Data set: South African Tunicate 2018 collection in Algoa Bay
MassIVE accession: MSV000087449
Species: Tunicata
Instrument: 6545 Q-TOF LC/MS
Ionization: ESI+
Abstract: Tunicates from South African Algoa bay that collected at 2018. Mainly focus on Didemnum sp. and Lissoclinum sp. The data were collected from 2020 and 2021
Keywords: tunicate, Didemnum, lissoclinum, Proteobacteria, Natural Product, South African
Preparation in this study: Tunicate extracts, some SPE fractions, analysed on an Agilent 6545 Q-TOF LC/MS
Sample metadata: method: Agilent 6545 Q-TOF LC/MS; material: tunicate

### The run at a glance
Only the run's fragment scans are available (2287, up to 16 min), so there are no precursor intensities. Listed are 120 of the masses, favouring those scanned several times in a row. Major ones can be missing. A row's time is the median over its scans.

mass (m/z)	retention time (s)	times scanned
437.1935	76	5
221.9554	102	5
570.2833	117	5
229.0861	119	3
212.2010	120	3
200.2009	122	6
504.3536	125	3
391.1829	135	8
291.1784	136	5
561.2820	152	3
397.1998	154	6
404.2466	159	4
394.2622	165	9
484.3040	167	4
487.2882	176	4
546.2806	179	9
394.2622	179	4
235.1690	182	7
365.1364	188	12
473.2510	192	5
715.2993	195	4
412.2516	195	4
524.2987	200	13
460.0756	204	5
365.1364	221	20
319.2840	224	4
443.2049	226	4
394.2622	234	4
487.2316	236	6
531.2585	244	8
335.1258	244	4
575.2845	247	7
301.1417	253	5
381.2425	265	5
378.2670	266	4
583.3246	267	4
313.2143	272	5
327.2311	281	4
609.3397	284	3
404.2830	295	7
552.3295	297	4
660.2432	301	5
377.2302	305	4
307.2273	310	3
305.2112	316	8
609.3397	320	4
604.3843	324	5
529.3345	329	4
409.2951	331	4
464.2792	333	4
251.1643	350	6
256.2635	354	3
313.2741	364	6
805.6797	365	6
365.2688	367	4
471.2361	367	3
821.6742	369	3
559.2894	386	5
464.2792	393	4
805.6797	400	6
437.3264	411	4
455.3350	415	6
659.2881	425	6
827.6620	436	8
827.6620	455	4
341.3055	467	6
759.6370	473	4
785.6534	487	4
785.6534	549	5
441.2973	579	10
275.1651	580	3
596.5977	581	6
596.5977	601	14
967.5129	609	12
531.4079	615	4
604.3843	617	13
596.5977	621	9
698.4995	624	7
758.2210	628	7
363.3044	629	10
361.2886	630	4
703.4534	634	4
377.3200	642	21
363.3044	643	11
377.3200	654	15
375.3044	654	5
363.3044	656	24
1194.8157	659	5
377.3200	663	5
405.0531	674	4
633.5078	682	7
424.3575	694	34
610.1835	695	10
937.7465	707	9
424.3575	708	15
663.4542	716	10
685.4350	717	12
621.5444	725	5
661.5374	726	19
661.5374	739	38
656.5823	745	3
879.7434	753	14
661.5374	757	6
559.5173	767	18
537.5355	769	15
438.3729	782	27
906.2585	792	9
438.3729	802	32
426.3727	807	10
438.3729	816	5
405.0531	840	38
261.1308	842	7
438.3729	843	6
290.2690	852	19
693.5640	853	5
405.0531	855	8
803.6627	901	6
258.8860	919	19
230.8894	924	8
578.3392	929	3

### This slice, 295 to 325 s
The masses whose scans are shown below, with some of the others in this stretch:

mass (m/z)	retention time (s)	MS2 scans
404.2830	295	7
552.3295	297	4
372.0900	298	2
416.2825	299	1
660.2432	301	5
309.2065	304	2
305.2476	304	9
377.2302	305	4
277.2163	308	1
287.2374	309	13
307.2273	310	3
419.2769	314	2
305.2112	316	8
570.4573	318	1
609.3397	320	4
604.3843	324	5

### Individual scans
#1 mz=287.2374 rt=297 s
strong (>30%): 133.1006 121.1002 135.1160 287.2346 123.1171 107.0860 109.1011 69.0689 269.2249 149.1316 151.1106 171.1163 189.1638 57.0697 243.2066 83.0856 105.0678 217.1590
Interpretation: By mass alone: 171.1163 C13H15+, 149.1316 C11H17+, 135.1160 C10H15+, 133.1006 C10H13+, 123.1171 C9H15+, 109.1011 C8H13+, 107.0860 C8H11+, 83.0856 C6H11+, 57.0697 C4H9+.

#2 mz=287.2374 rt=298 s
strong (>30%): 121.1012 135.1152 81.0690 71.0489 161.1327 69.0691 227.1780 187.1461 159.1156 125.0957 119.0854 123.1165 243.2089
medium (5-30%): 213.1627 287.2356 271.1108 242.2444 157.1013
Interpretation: Ion formula C20H31O+; adduct and structure open. Confidence 1.00.
Fragment ions:
  69.0691: C5H9+
  71.0489: C4H7O+
  81.0690: C6H9+
  119.0854: C9H11+
  121.1012: C9H13+
  123.1165: C9H15+
  125.0957: C8H13O+
  157.1013: C12H13+
  161.1327: C12H17+
  213.1627: C16H21+ loss of C4H10O
  227.1780: C17H23+ loss of C3H8O
  287.2356: C20H31O+ (precursor)
Structure candidates for C20H30O [M+H]+, most likely first:
  Dextropimarinal, C=CC1(C)C=C2CCC3C(C)(C=O)CCCC3(C)C2CC1 (5%)
  C=CC1(C)C=C2CCC3C(C)(C)C(=O)CCC3(C)C2CC1 (5%)
  none of these (90%)

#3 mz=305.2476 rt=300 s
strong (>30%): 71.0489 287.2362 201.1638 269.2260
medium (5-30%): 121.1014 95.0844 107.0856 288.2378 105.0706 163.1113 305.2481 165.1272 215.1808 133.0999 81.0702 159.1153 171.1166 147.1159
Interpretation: Ion formula C20H33O2+; adduct and structure open. Confidence 1.00.
Fragment ions:
  71.0489: C4H7O+
  81.0702: C6H9+
  105.0706: C8H9+
  107.0856: C8H11+
  121.1014: C9H13+
  147.1159: C11H15+
  163.1113: C11H15O+
  165.1272: C11H17O+
  201.1638: C15H21+
  269.2260: C20H29+ loss of 2 H2O
  287.2362: C20H31O+ loss of H2O
  305.2481: C20H33O2+ (precursor)

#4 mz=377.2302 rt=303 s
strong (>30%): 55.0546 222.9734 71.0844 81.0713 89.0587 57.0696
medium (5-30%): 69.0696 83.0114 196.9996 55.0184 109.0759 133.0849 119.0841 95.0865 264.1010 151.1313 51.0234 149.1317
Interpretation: By mass alone: 149.1317 C11H17+, 109.0759 C6H9N2+, 69.0696 C5H9+, 57.0696 C4H9+, 55.0546 C4H7+, 55.0184 C3H3O+, 51.0234 C4H3+.

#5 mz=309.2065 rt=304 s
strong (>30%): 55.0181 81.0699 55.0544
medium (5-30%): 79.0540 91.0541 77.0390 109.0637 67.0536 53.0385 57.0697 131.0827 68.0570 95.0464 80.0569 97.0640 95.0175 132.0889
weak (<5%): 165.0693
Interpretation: Ion formula C18H29O4+; adduct and structure open. Confidence 0.99.
Fragment ions:
  53.0385: C4H5+
  55.0181: C3H3O+
  55.0544: C4H7+
  57.0697: C4H9+
  67.0536: C5H7+
  77.0390: C6H5+
  79.0540: C6H7+
  81.0699: C6H9+
  91.0541: C7H7+
  97.0640: C6H9O+
  165.0693: C13H9+

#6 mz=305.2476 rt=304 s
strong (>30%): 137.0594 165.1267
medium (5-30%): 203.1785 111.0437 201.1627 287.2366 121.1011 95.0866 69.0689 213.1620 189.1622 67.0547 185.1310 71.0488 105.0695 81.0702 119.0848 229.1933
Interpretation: Ion formula C20H33O2+; adduct and structure open. Confidence 1.00.
Fragment ions:
  67.0547: C5H7+
  69.0689: C5H9+
  71.0488: C4H7O+
  81.0702: C6H9+
  105.0695: C8H9+
  111.0437: C6H7O2+
  119.0848: C9H11+
  121.1011: C9H13+
  137.0594: C8H9O2+
  165.1267: C11H17O+
  201.1627: C15H21+
  203.1785: C15H23+
  287.2366: C20H31O+ loss of H2O

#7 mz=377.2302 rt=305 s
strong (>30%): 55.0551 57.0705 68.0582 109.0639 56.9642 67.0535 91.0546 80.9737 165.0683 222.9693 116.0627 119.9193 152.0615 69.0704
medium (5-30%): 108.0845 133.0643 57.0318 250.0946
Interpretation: Tentative composition C20H34NaO5+. Confidence 0.85.
Fragment ions:
  55.0551: C4H7+
  57.0705: C4H9+
  67.0535: C5H7+
  69.0704: C5H9+
  91.0546: C7H7+
  109.0639: C7H9O+
  116.0627: C9H8+•
  133.0643: C9H9O+
  152.0615: C12H8+•

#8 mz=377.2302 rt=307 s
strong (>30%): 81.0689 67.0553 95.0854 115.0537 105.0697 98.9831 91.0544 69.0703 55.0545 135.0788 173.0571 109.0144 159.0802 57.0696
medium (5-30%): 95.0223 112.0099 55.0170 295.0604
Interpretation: Tentative composition C20H34NaO5+. Confidence 0.59.
Fragment ions:
  55.0170: C3H3O+
  55.0545: C4H7+
  57.0696: C4H9+
  69.0703: C5H9+
  81.0689: C6H9+
  91.0544: C7H7+
  95.0854: C7H11+
  105.0697: C8H9+
  115.0537: C9H7+
  135.0788: C7H12NaO+
  159.0802: C11H11O+
  173.0571: C9H10NaO2+

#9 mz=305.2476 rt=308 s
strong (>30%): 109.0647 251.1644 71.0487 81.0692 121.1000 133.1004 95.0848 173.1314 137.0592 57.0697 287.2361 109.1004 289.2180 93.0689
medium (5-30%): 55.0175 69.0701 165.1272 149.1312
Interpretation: Ion formula C20H33O2+; adduct and structure open. Confidence 1.00.
Fragment ions:
  55.0175: C3H3O+
  57.0697: C4H9+
  69.0701: C5H9+
  71.0487: C4H7O+
  81.0692: C6H9+
  93.0689: C7H9+
  95.0848: C7H11+
  109.0647: C7H9O+
  109.1004: C8H13+
  133.1004: C10H13+
  137.0592: C8H9O2+
  165.1272: C11H17O+
  173.1314: C13H17+
  287.2361: C20H31O+ loss of H2O
Structure candidates for C20H32O2 [M+H]+, most likely first:
  Methandriol, CC12CCC(O)CC1=CCC1C2CCC2(C)C1CCC2(C)O (10%)
  none of these (90%)

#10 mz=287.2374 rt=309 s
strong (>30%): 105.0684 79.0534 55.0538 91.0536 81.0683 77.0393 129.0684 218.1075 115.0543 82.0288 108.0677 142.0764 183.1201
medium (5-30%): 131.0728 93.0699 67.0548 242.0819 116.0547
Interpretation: Ion formula C20H31O+; adduct and structure open.

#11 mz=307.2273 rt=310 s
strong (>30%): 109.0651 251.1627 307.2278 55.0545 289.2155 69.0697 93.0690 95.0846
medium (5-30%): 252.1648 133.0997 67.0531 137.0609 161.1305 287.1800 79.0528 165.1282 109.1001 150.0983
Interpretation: Ion formula C19H31O3+; adduct and structure open. Confidence 0.99.
Fragment ions:
  55.0545: C4H7+
  69.0697: C5H9+
  93.0690: C7H9+
  95.0846: C7H11+
  109.0651: C7H9O+
  109.1001: C8H13+
  165.1282: C11H17O+
  251.1627: C15H23O3+ loss of C4H8
  289.2155: C19H29O2+ loss of H2O
  307.2278: C19H31O3+ (precursor)

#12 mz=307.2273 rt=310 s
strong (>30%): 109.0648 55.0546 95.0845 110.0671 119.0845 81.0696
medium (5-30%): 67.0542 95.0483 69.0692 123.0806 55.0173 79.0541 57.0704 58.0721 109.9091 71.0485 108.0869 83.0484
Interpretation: Ion formula C19H31O3+; adduct and structure open. Confidence 0.98.
Fragment ions:
  55.0173: C3H3O+
  55.0546: C4H7+
  57.0704: C4H9+
  67.0542: C5H7+
  69.0692: C5H9+
  71.0485: C4H7O+
  79.0541: C6H7+
  81.0696: C6H9+
  83.0484: C5H7O+
  95.0483: C6H7O+
  95.0845: C7H11+
  109.0648: C7H9O+
  119.0845: C9H11+
  123.0806: C8H11O+
Structure candidates for C19H30O3 [M+H]+, most likely first:
  Oxandrolone, CC12COC(=O)CC1CCC1C2CCC2(C)C1CCC2(C)O (19%)
  Dictyopyrone A, CC=CCCCCCCCCC(=O)C1=C(C)CC(C)OC1=O (5%)
  none of these (76%)

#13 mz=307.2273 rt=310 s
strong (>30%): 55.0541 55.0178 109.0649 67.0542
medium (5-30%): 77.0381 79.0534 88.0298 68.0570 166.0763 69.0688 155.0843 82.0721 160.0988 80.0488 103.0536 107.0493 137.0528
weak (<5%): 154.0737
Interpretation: Tentative composition C19H31O3+. Confidence 0.79.
Fragment ions:
  55.0178: C3H3O+
  55.0541: C4H7+
  67.0542: C5H7+
  77.0381: C6H5+
  79.0534: C6H7+
  88.0298: C7H4+•
  103.0536: C8H7+
  107.0493: C7H7O+
  109.0649: C7H9O+

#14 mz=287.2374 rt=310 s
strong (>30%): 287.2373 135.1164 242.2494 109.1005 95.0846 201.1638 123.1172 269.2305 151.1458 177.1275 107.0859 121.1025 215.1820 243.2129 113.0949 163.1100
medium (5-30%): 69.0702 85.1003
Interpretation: Ion formula C20H31O+; adduct and structure open.

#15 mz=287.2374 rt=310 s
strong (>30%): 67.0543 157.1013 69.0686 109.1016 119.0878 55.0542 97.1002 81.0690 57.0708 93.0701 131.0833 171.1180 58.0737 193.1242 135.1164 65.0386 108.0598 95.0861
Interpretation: Ion formula C20H31O+; adduct and structure open. Confidence 0.98.
Fragment ions:
  55.0542: C4H7+
  57.0708: C4H9+
  65.0386: C5H5+
  67.0543: C5H7+
  81.0690: C6H9+
  93.0701: C7H9+
  95.0861: C7H11+
  97.1002: C7H13+
  109.1016: C8H13+
  135.1164: C10H15+
  157.1013: C12H13+

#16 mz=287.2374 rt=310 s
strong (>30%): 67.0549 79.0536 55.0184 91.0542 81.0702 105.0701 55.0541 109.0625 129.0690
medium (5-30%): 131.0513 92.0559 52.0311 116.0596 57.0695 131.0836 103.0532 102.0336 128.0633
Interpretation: Ion formula C20H31O+; adduct and structure open. Confidence 0.96.
Fragment ions:
  55.0184: C3H3O+
  55.0541: C4H7+
  57.0695: C4H9+
  67.0549: C5H7+
  79.0536: C6H7+
  81.0702: C6H9+
  91.0542: C7H7+
  103.0532: C8H7+
  105.0701: C8H9+
  129.0690: C10H9+

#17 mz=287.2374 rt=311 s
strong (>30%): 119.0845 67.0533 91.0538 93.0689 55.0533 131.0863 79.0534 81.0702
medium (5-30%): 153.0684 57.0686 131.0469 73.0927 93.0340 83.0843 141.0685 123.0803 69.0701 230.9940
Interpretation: Ion formula C20H31O+; adduct and structure open. Confidence 0.91.
Fragment ions:
  55.0533: C4H7+
  67.0533: C5H7+
  69.0701: C5H9+
  79.0534: C6H7+
  81.0702: C6H9+
  91.0538: C7H7+
  93.0340: C6H5O+
  93.0689: C7H9+
  119.0845: C9H11+
  123.0803: C8H11O+
  131.0863: C10H11+

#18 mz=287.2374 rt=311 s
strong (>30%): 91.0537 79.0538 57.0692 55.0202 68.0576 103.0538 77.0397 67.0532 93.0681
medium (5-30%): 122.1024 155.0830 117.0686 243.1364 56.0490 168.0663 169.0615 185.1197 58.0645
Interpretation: Ion formula C20H31O+; adduct and structure open.

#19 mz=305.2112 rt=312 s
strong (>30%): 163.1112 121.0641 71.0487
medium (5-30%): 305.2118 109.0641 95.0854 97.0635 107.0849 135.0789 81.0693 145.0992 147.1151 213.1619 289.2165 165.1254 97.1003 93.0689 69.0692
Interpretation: Tentative composition C19H29O3+. Confidence 0.89.
Fragment ions:
  69.0692: C5H9+
  71.0487: C4H7O+
  81.0693: C6H9+
  93.0689: C7H9+
  95.0854: C7H11+
  97.1003: C7H13+
  107.0849: C8H11+
  109.0641: C7H9O+
  121.0641: C8H9O+
  163.1112: C11H15O+
  305.2118: C19H29O3+ (precursor)

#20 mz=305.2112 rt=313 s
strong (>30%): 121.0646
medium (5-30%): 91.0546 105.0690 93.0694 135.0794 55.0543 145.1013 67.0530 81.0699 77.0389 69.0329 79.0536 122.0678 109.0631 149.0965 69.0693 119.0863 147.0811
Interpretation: Ion formula C19H29O3+; adduct and structure open. Confidence 0.99.
Fragment ions:
  55.0543: C4H7+
  69.0329: C4H5O+
  69.0693: C5H9+
  77.0389: C6H5+
  79.0536: C6H7+
  81.0699: C6H9+
  91.0546: C7H7+
  93.0694: C7H9+
  105.0690: C8H9+
  119.0863: C9H11+
  121.0646: C8H9O+
  135.0794: C9H11O+
  145.1013: C11H13+
  147.0811: C10H11O+
  149.0965: C10H13O+

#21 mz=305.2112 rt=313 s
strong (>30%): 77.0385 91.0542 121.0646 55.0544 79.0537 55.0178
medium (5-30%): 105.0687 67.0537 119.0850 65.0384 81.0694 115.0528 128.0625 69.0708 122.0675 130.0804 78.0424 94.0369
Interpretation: Likely formula C19H28O3 ([M+H]+, ion C19H29O3+). Confidence 0.85.
Fragment ions:
  55.0178: C3H3O+
  55.0544: C4H7+
  65.0384: C5H5+
  67.0537: C5H7+
  69.0708: C5H9+
  77.0385: C6H5+
  79.0537: C6H7+
  81.0694: C6H9+
  91.0542: C7H7+
  119.0850: C9H11+
  121.0646: C8H9O+
  128.0625: C10H8+•

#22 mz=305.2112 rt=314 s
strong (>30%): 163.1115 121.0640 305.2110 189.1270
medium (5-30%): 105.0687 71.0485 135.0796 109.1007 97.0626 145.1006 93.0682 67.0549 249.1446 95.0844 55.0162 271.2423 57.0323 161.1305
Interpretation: Ion formula C19H29O3+; adduct and structure open. Confidence 1.00.
Fragment ions:
  67.0549: C5H7+
  71.0485: C4H7O+
  109.1007: C8H13+
  121.0640: C8H9O+
  135.0796: C9H11O+
  145.1006: C11H13+
  163.1115: C11H15O+
  189.1270: C13H17O+
  305.2110: C19H29O3+ (precursor)

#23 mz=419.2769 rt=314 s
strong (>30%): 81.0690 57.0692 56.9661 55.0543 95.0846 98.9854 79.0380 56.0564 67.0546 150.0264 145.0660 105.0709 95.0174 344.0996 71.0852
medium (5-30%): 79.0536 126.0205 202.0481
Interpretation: By mass alone: 95.0846 C7H11+, 81.0690 C6H9+, 79.0536 C6H7+, 79.0380 C2H7O3+, 71.0852 C5H11+, 67.0546 C5H7+, 57.0692 C4H9+, 55.0543 C4H7+.

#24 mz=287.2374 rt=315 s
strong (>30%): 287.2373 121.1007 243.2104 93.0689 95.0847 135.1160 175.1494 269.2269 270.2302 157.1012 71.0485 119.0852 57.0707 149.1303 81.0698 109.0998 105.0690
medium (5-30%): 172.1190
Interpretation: Ion formula C20H31O+; adduct and structure open. Confidence 1.00.
Fragment ions:
  57.0707: C4H9+
  71.0485: C4H7O+
  81.0698: C6H9+
  93.0689: C7H9+
  95.0847: C7H11+
  105.0690: C8H9+
  119.0852: C9H11+
  121.1007: C9H13+
  135.1160: C10H15+
  157.1012: C12H13+
  243.2104: C18H27+ loss of C2H4O
  269.2269: C20H29+ loss of H2O
  287.2373: C20H31O+ (precursor)

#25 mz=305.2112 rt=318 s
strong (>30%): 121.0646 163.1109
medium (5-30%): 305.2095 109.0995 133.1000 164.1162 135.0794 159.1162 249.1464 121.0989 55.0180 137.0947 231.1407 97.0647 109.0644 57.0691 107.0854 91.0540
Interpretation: Ion formula C19H29O3+; adduct and structure open. Confidence 0.99.
Fragment ions:
  55.0180: C3H3O+
  57.0691: C4H9+
  91.0540: C7H7+
  97.0647: C6H9O+
  107.0854: C8H11+
  109.0644: C7H9O+
  121.0646: C8H9O+
  135.0794: C9H11O+
  159.1162: C12H15+
  163.1109: C11H15O+
  305.2095: C19H29O3+ (precursor)
Structure candidates for C19H28O3 [M+H]+, most likely first:
  11beta,17beta-dihydroxyandrost-4-ene-3-one, CC12CCC(=O)C=C1CCC1C2C(O)CC2(C)C(O)CCC12 (46%)
  Coprophilin, COC(=O)C=CC=CC1C(C)C=CC2CC(C)C(O)C(C)C21 (15%)
  CC12CC(O)CC1C1CCC3=CC(=O)CCC3(C)C1C(O)C2 (3%)
  none of these (36%)

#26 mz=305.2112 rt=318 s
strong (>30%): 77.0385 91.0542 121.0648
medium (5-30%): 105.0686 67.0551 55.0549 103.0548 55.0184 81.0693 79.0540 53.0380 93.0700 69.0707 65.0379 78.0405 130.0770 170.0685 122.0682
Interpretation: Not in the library, but it fragments like Dihydrotestosterone (CC12CCC3C(CCC4CC(=O)CCC43C)C1CCC2O) offset by +13.9793 = +O -H2. So [M+H]+ of C19H28O3. Suggests CH2 oxidized to a carbonyl. The link is tentative.
Fragment ions:
  53.0380: C4H5+
  55.0184: C3H3O+
  55.0549: C4H7+
  65.0379: C5H5+
  67.0551: C5H7+
  69.0707: C5H9+
  77.0385: C6H5+
  79.0540: C6H7+
  81.0693: C6H9+
  91.0542: C7H7+
  93.0700: C7H9+
  103.0548: C8H7+
  121.0648: C8H9O+

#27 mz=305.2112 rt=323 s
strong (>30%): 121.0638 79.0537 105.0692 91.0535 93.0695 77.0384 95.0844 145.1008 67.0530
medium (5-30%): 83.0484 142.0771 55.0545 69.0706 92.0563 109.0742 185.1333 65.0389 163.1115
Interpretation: Ion formula C19H29O3+; adduct and structure open. Confidence 1.00.
Fragment ions:
  55.0545: C4H7+
  65.0389: C5H5+
  69.0706: C5H9+
  77.0384: C6H5+
  79.0537: C6H7+
  83.0484: C5H7O+
  91.0535: C7H7+
  93.0695: C7H9+
  105.0692: C8H9+
  121.0638: C8H9O+
  142.0771: C11H10+•
  145.1008: C11H13+
  163.1115: C11H15O+
  185.1333: C14H17+
Structure candidates for C19H28O3 [M+H]+, most likely first:
  19-Hydroxytestosterone, CC12CCC3C(CCC4=CC(=O)CCC43CO)C1CCC2O (23%)
  2-hydroxytestosterone, CC12CC(O)C(=O)C=C1CCC1C2CCC2(C)C(O)CCC12 (19%)
  Coprophilin, COC(=O)C=CC=CC1C(C)C=CC2CC(C)C(O)C(C)C21 (6%)
  none of these (52%)

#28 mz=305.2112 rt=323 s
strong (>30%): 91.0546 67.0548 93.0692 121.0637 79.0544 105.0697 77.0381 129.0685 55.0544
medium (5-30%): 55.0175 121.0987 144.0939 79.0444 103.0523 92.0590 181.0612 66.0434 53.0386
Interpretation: Likely formula C19H28O3 ([M+H]+, ion C19H29O3+). Confidence 0.88.
Fragment ions:
  53.0386: C4H5+
  55.0175: C3H3O+
  55.0544: C4H7+
  67.0548: C5H7+
  77.0381: C6H5+
  79.0544: C6H7+
  91.0546: C7H7+
  93.0692: C7H9+
  105.0697: C8H9+
  144.0939: C11H12+•
Structure candidates for C19H28O3 [M+H]+, most likely first:
  19-Hydroxytestosterone, CC12CCC3C(CCC4=CC(=O)CCC43CO)C1CCC2O (31%)
  none of these (69%)

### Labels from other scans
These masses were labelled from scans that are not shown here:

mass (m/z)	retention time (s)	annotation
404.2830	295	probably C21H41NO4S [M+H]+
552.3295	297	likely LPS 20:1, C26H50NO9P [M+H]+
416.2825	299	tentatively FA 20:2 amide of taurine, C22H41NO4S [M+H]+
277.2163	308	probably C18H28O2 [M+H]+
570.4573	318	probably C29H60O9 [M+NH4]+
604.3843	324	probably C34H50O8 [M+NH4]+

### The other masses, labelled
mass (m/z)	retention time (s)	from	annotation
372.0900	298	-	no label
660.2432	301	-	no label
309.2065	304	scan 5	C18H29O4+
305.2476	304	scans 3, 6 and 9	C20H33O2+
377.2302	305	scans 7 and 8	tentatively C20H34NaO5+
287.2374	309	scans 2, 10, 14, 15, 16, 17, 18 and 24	C20H31O+
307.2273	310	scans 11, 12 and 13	C19H31O3+
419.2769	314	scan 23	no label
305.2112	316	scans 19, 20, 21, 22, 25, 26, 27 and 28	probably C19H28O3 [M+H]+
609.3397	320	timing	probably [M+Na]+ of the molecule that gives 604.3843 (C34H50O8)

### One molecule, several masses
- At 324 s, 2 masses probably come from one molecule, C34H50O8: 604.3843 [M+NH4]+ and 609.3397 [M+Na]+.